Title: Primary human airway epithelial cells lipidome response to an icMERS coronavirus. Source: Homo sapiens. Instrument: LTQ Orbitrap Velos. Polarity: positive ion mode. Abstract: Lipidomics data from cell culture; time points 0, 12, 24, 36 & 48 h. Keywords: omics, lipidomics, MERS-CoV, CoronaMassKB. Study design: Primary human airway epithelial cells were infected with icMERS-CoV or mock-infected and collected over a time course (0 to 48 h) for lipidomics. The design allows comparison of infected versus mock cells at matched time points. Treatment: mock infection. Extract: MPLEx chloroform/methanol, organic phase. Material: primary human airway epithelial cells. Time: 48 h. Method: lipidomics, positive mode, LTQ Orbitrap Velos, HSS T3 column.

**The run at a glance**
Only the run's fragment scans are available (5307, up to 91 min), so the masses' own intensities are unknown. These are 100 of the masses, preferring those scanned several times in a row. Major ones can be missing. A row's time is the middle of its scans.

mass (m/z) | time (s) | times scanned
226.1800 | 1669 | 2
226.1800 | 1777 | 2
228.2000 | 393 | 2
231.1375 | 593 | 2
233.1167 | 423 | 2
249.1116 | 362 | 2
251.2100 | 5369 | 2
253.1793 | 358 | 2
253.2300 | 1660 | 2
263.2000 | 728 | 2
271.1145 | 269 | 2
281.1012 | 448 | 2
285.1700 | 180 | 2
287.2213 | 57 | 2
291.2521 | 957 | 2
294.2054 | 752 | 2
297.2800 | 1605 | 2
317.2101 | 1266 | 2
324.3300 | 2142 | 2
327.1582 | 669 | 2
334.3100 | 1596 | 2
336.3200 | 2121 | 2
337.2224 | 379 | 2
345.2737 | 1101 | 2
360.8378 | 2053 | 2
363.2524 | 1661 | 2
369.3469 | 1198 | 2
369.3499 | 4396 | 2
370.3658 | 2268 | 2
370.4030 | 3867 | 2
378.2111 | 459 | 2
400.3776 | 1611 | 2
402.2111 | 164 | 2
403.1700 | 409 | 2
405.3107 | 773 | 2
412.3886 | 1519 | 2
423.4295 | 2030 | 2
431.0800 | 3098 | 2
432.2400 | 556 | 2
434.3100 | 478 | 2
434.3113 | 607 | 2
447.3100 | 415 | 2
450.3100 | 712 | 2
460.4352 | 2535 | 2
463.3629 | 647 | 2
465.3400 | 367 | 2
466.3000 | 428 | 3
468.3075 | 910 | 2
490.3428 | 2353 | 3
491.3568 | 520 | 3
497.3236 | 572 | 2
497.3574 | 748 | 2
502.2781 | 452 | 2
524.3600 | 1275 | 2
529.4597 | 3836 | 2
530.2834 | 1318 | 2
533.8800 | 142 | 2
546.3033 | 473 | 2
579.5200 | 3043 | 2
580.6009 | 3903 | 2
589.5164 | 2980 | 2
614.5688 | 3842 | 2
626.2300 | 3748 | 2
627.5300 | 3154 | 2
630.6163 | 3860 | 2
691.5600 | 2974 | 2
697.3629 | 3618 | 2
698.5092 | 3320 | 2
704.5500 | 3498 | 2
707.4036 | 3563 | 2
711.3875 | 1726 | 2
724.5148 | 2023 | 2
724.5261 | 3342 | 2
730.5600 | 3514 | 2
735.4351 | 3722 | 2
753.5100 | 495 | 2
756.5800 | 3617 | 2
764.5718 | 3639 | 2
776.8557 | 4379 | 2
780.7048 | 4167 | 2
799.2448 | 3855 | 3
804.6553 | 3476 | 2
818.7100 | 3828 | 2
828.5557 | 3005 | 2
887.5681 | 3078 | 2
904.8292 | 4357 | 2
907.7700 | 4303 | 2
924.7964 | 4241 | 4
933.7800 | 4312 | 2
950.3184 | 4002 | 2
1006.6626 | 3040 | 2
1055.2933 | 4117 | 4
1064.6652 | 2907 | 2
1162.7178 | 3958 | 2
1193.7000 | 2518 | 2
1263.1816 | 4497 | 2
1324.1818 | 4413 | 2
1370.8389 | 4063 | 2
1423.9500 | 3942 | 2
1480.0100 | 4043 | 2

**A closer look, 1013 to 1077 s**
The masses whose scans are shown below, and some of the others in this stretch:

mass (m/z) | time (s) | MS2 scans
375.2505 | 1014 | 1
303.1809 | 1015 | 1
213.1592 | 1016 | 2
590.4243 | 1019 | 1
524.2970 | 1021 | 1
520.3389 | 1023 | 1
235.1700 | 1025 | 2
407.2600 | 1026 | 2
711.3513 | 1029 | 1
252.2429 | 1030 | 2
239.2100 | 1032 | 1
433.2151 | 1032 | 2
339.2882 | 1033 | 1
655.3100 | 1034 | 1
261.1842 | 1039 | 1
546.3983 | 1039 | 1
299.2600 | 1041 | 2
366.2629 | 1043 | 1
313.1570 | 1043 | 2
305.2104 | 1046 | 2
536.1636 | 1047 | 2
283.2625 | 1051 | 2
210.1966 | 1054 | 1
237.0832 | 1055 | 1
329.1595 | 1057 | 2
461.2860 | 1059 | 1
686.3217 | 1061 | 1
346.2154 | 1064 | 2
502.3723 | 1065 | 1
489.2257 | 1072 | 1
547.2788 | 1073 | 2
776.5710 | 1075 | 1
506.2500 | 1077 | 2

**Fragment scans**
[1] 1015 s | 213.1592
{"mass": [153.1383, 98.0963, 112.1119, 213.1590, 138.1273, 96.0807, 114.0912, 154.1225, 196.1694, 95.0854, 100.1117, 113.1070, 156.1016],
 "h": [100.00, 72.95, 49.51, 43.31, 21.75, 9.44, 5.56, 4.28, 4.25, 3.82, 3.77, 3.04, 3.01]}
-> Likely formula C11H20N2O2 ([M+H]+, ion C11H21N2O2+). Estimated probability 0.90.
Fragment ions:
- 96.0807 C6H10N+
- 98.0963 C6H12N+
- 112.1119 C7H14N+
- 114.0912 C6H12NO+ loss of C5H9NO
- 138.1273 C9H16N+ loss of C2H5NO2
- 153.1383 C9H17N2+ loss of C2H4O2
- 154.1225 C9H16NO+ loss of C2H5NO
- 213.1590 C11H21N2O2+ precursor

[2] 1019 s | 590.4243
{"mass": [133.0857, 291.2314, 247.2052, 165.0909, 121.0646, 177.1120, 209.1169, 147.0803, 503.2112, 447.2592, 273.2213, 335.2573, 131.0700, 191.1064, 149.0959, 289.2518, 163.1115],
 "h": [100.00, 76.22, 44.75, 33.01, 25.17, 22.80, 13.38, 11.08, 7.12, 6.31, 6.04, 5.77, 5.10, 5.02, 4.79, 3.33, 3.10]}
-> [M+NH4]+ of C31H56O9; a weak lead is CCCCCCCCCc1ccc(OCCOCCOCCOCCOCCOCCOCCOCCO)cc1 or something close to it. Estimated probability 0.52.
Fragment ions:
- 121.0646 C8H9O+
- 131.0700 C6H11O3+
- 147.0803 C10H11O+
- 149.0959 C10H13O+
- 165.0909 C10H13O2+
- 191.1064 C12H15O2+
- 209.1169 C12H17O3+
- 247.2052 C17H27O+
- 273.2213 C19H29O+
- 291.2314 C19H31O2+
- 447.2592 C22H39O9+
Chance of each structure for C31H56O9 [M+NH4]+:
- CCCCCCCCCc1ccc(OCCOCCOCCOCCOCCOCCOCCOCCO)cc1 29%
- CCCCCCC(C)(C)c1ccc(OCCOCCOCCOCCOCCOCCOCCOCCO)cc1 6%
- CCC(C)CCC(CC)c1ccc(OCCOCCOCCOCCOCCOCCOCCOCCO)cc1 4%
- CCCCC(CCCC)c1ccc(OCCOCCOCCOCCOCCOCCOCCOCCO)cc1 4%
- CCCCCC(C)(CC)c1ccc(OCCOCCOCCOCCOCCOCCOCCOCCO)cc1 3%
- not listed 54%

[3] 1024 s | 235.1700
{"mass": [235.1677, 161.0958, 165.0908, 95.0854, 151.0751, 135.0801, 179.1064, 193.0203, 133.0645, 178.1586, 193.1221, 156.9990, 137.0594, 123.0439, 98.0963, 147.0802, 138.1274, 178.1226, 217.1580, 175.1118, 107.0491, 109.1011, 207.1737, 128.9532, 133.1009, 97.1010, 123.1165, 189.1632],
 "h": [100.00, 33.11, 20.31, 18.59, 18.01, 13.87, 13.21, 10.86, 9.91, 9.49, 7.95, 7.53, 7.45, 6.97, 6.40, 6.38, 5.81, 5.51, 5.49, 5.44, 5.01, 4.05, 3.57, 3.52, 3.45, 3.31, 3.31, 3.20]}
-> Likely formula C15H22O2 ([M+H]+, ion C15H23O2+). Estimated probability 0.84.
Fragment ions:
- 95.0854 C7H11+
- 97.1010 C7H13+
- 107.0491 C7H7O+
- 109.1011 C8H13+
- 123.0439 C7H7O2+
- 123.1165 C9H15+
- 133.0645 C9H9O+
- 133.1009 C10H13+
- 135.0801 C9H11O+
- 137.0594 C8H9O2+ loss of C7H14
- 147.0802 C10H11O+ loss of C5H12O
- 151.0751 C9H11O2+ loss of C6H12
- 161.0958 C11H13O+ loss of C4H10O
- 165.0908 C10H13O2+ loss of C5H10
- 175.1118 C12H15O+ loss of C3H8O
- 179.1064 C11H15O2+ loss of C4H8
- 189.1632 C14H21+ loss of CH2O2
- 193.1221 C12H17O2+ loss of C3H6
- 207.1737 C14H23O+ loss of CO
- 217.1580 C15H21O+ loss of H2O
- 235.1677 C15H23O2+ precursor

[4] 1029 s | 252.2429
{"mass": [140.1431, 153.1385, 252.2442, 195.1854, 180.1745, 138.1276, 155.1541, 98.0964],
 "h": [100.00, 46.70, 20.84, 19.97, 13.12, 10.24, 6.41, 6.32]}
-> Likely formula C15H29N3 ([M+H]+, ion C15H30N3+). Estimated probability 0.98.
Fragment ions:
- 98.0964 C6H12N+
- 138.1276 C9H16N+
- 140.1431 C9H18N+
- 153.1385 C9H17N2+ loss of C6H13N
- 155.1541 C9H19N2+ loss of C6H11N
- 180.1745 C12H22N+ loss of C3H8N2
- 195.1854 C12H23N2+ loss of C3H7N
- 252.2442 C15H30N3+ precursor

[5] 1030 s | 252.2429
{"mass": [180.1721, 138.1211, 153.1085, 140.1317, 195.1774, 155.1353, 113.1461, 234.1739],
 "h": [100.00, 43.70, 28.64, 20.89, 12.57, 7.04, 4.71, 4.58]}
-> The ion is C15H30N3+. A better scan would help confirm this. Some main peaks are unassigned, so the spectrum may be mixed.

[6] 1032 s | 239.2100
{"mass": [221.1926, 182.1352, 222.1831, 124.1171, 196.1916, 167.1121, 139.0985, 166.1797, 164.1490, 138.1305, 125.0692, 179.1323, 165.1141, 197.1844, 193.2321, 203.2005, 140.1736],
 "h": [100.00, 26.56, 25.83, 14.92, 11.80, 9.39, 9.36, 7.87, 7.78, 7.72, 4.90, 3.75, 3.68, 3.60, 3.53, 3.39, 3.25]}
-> The ion is C14H27N2O+. A better scan would help confirm this. Some main peaks are unassigned, so the spectrum may be mixed.

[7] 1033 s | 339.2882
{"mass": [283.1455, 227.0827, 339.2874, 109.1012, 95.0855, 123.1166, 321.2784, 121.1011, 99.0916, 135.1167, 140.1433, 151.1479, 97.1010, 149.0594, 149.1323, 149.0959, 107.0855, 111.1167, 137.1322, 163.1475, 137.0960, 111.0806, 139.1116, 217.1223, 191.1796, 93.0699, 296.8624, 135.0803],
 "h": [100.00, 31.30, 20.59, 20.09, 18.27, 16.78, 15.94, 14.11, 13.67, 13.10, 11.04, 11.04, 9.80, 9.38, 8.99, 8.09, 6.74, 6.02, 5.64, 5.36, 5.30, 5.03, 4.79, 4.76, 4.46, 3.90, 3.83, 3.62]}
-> Tentative composition C21H39O3+. Some main peaks are unassigned, so the spectrum may be mixed.

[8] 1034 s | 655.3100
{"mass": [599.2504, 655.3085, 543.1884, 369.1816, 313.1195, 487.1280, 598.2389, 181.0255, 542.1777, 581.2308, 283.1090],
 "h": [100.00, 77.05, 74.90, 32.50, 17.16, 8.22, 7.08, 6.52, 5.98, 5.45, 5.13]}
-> Formula candidates: C40H44N2NaO5+ 0.29. Losses from the precursor: C4H8 to 599.2504.

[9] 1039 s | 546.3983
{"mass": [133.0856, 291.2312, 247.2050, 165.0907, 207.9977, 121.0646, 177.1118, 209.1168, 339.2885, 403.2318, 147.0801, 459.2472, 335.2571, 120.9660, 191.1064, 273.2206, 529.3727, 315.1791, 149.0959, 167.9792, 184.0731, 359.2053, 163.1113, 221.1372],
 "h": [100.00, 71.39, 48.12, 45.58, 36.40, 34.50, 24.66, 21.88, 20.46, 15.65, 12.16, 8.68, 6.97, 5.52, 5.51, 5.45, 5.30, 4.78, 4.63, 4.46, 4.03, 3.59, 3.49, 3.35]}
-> [M+NH4]+ of C29H52O8; a weak lead is CCCCCCCCCc1ccc(OCCOCCOCCOCCOCCOCCOCCO)cc1 or something close to it. Estimated probability 0.51.
Fragment ions:
- 121.0646 C8H9O+
- 147.0801 C10H11O+
- 149.0959 C10H13O+
- 165.0907 C10H13O2+
- 191.1064 C12H15O2+
- 209.1168 C12H17O3+
- 247.2050 C17H27O+
- 273.2206 C19H29O+
- 291.2312 C19H31O2+
- 315.1791 C16H27O6+
- 339.2885 C21H39O3+
- 403.2318 C20H35O8+
- 529.3727 C29H53O8+ loss of NH3
Chance of each structure for C29H52O8 [M+NH4]+:
- CCCCCCCCCc1ccc(OCCOCCOCCOCCOCCOCCOCCO)cc1 19%
- CCCCCCC(C)(C)c1ccc(OCCOCCOCCOCCOCCOCCOCCO)cc1 17%
- not listed 64%

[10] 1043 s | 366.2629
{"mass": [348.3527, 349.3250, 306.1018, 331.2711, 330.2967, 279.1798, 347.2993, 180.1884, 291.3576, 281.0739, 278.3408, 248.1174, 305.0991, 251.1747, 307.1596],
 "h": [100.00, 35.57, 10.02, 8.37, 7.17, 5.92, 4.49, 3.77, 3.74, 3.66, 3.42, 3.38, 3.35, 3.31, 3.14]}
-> Tentative composition C21H36NO4+. A better scan would help confirm this. Some main peaks are unassigned, so the spectrum may be mixed.

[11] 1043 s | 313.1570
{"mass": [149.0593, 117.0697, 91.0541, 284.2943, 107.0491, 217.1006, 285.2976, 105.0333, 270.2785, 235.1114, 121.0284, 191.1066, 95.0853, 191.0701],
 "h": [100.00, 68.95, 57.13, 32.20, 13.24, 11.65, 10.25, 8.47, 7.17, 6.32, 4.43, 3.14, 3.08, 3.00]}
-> Tentative composition C23H21O+. This spectrum alone may not be enough to confirm it. Estimated probability 0.51.
Fragment ions:
- 91.0541 C7H7+
- 105.0333 C7H5O+
- 107.0491 C7H7O+
- 117.0697 C9H9+
- 217.1006 C17H13+ loss of C6H8O
- 235.1114 C17H15O+ loss of C6H6

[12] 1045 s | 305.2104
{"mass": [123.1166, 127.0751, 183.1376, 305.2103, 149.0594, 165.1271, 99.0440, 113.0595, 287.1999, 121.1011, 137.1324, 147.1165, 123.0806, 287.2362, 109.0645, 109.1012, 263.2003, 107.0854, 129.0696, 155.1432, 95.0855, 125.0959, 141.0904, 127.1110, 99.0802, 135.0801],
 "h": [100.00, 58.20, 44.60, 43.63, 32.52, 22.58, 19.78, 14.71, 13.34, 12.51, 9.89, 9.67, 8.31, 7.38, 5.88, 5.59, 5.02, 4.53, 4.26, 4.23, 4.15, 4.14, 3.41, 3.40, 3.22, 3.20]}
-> The ion is C19H29O3+. Estimated probability 0.98.
Fragment ions:
- 95.0855 C7H11+
- 99.0440 C5H7O2+
- 107.0854 C8H11+
- 109.0645 C7H9O+
- 109.1012 C8H13+
- 113.0595 C6H9O2+
- 121.1011 C9H13+
- 123.0806 C8H11O+
- 123.1166 C9H15+
- 125.0959 C8H13O+
- 127.0751 C7H11O2+
- 129.0696 C10H9+
- 137.1324 C10H17+
- 147.1165 C11H15+
- 149.0594 C9H9O2+
- 155.1432 C10H19O+
- 165.1271 C11H17O+
- 183.1376 C11H19O2+
- 263.2003 C17H27O2+ loss of C2H2O
- 287.1999 C19H27O2+ loss of H2O
- 305.2103 C19H29O3+ precursor

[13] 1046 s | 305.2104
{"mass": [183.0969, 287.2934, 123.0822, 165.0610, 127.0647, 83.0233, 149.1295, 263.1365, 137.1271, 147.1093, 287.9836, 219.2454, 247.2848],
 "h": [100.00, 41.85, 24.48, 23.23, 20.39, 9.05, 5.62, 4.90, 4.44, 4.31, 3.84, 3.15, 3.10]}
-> The ion is C19H29O3+. A better scan would help confirm this. Some main peaks are unassigned, so the spectrum may be mixed.

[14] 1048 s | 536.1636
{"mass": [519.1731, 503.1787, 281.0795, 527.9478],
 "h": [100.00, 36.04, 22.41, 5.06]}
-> Reads as siloxane background ion. A better scan would help confirm this. Estimated probability 0.93.

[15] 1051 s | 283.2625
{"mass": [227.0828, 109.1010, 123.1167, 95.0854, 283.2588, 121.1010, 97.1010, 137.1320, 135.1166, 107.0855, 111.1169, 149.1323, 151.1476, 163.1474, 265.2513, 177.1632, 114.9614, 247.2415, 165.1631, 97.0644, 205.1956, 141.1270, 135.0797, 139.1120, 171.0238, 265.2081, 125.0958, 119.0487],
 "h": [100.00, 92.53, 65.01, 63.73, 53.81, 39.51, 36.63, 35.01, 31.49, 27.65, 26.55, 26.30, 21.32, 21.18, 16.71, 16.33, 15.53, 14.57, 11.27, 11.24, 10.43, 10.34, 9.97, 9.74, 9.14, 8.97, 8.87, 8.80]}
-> Likely formula C18H34O2 ([M+H]+, ion C18H35O2+). Estimated probability 0.75.
Fragment ions:
- 95.0854 C7H11+
- 97.0644 C6H9O+
- 97.1010 C7H13+
- 107.0855 C8H11+
- 109.1010 C8H13+
- 111.1169 C8H15+
- 121.1010 C9H13+
- 123.1167 C9H15+
- 125.0958 C8H13O+
- 135.1166 C10H15+
- 137.1320 C10H17+
- 139.1120 C9H15O+
- 141.1270 C9H17O+
- 149.1323 C11H17+
- 151.1476 C11H19+
- 165.1631 C12H21+
- 205.1956 C15H25+
- 247.2415 C18H31+ loss of 2 H2O
- 265.2513 C18H33O+ loss of H2O

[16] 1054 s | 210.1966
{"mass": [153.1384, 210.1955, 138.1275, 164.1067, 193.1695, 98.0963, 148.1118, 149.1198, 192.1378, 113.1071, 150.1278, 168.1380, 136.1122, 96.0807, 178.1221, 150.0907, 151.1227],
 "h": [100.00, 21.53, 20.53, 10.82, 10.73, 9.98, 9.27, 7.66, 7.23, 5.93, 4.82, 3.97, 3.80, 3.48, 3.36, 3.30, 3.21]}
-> Likely formula C12H23N3 ([M+H]+, ion C12H24N3+). Estimated probability 0.85.
Fragment ions:
- 98.0963 C6H12N+
- 113.1071 C6H13N2+ loss of C6H11N
- 138.1275 C9H16N+ loss of C3H8N2
- 150.1278 C10H16N+ loss of C2H8N2
- 153.1384 C9H17N2+ loss of C3H7N
- 193.1695 C12H21N2+ loss of NH3
- 210.1955 C12H24N3+ precursor

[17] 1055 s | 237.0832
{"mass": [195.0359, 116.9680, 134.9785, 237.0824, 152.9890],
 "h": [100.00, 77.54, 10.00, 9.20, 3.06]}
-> Reads as inorganic or metal-containing ion. Estimated probability 0.93.

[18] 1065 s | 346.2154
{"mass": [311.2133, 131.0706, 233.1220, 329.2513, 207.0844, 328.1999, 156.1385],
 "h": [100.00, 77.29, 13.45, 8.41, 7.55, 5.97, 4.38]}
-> Tentative composition C24H28NO+. A better scan would help confirm this. Some main peaks are unassigned, so the spectrum may be mixed.

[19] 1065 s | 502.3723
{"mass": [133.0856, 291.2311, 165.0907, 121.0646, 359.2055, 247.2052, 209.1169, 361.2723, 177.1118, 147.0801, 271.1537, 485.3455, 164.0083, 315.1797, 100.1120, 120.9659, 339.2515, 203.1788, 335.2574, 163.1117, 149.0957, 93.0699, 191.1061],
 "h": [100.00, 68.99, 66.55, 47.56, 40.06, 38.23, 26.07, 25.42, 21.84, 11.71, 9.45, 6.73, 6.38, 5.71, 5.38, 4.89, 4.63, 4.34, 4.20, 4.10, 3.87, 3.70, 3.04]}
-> [M+NH4]+ of C27H48O7; a weak lead is CCCCCCCCCc1ccc(OCCOCCOCCOCCOCCOCCO)cc1 or something close to it. Estimated probability 0.51.
Fragment ions:
- 121.0646 C8H9O+
- 147.0801 C10H11O+
- 163.1117 C11H15O+
- 165.0907 C10H13O2+
- 203.1788 C15H23+
- 209.1169 C12H17O3+
- 247.2052 C17H27O+
- 271.1537 C14H23O5+
- 315.1797 C16H27O6+
- 339.2515 C20H35O4+
- 359.2055 C18H31O7+
- 485.3455 C27H49O7+ loss of NH3
Chance of each structure for C27H48O7 [M+NH4]+:
- CCCCCCCCCc1ccc(OCCOCCOCCOCCOCCOCCO)cc1 34%
- CCCCCCC(C)(C)c1ccc(OCCOCCOCCOCCOCCOCCO)cc1 29%
- CCC(C)CCC(CC)c1ccc(OCCOCCOCCOCCOCCOCCO)cc1 4%
- not listed 33%

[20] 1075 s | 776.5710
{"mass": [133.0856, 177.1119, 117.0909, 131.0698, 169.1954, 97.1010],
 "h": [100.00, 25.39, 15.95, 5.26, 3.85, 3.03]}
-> [M+NH4]+ of C38H78O14; a weak lead is CCCCCCCCCCCCOCCOCCOCCOCCOCCOCCOCCOCCOCCOCCOCCOCCOCCO or something close to it. Estimated probability 0.56.
Fragment ions:
- 117.0909 C6H13O2+
- 131.0698 C6H11O3+
- 133.0856 C6H13O3+
- 177.1119 C8H17O4+

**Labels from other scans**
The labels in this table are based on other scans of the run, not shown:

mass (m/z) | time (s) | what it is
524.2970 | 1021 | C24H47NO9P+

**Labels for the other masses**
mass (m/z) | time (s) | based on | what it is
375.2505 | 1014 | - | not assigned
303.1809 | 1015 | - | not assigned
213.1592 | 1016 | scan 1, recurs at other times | probably C11H20N2O2 [M+H]+ (perhaps background, or a peak's tail)
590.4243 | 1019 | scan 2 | tentatively CCCCCCCCCc1ccc(OCCOCCOCCOCCOCCOCCOCCOCCO)cc1 or an isomer, C31H56O9 [M+NH4]+, usually a lab contaminant
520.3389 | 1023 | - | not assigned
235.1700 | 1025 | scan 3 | probably C15H22O2 [M+H]+
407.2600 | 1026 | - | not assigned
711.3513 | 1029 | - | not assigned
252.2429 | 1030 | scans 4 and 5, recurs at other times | probably C15H29N3 [M+H]+ (perhaps background, or a peak's tail)
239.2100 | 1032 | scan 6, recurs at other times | probably C14H27N2O+ (the spectrum may be mixed) (perhaps background, or a peak's tail)
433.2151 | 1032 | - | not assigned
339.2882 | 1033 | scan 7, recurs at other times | tentatively C21H39O3+ (the spectrum may be mixed) (perhaps background, or a peak's tail)
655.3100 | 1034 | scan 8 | not assigned
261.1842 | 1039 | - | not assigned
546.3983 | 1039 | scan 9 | tentatively CCCCCCCCCc1ccc(OCCOCCOCCOCCOCCOCCOCCO)cc1 or an isomer, C29H52O8 [M+NH4]+, usually a lab contaminant
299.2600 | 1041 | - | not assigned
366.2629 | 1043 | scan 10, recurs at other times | tentatively C21H36NO4+ (the spectrum may be mixed) (perhaps background, or a peak's tail)
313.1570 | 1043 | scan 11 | tentatively C23H21O+
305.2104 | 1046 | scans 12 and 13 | C19H29O3+
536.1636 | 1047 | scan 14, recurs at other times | probably a siloxane background ion (perhaps background, or a peak's tail)
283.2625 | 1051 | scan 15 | probably C18H34O2 [M+H]+
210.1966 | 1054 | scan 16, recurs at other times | probably C12H23N3 [M+H]+ (perhaps background, or a peak's tail)
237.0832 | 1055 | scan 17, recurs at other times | probably an inorganic or metal-containing ion (perhaps background, or a peak's tail)
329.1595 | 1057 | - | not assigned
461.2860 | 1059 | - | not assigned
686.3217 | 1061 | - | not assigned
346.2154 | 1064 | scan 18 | tentatively C24H28NO+ (the spectrum may be mixed)
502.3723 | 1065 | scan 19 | tentatively CCCCCCCCCc1ccc(OCCOCCOCCOCCOCCOCCO)cc1 or an isomer, C27H48O7 [M+NH4]+, usually a lab contaminant
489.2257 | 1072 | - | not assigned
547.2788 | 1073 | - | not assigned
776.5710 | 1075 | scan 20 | tentatively CCCCCCCCCCCCOCCOCCOCCOCCOCCOCCOCCOCCOCCOCCOCCOCCOCCO or an isomer, C38H78O14 [M+NH4]+, usually a lab contaminant
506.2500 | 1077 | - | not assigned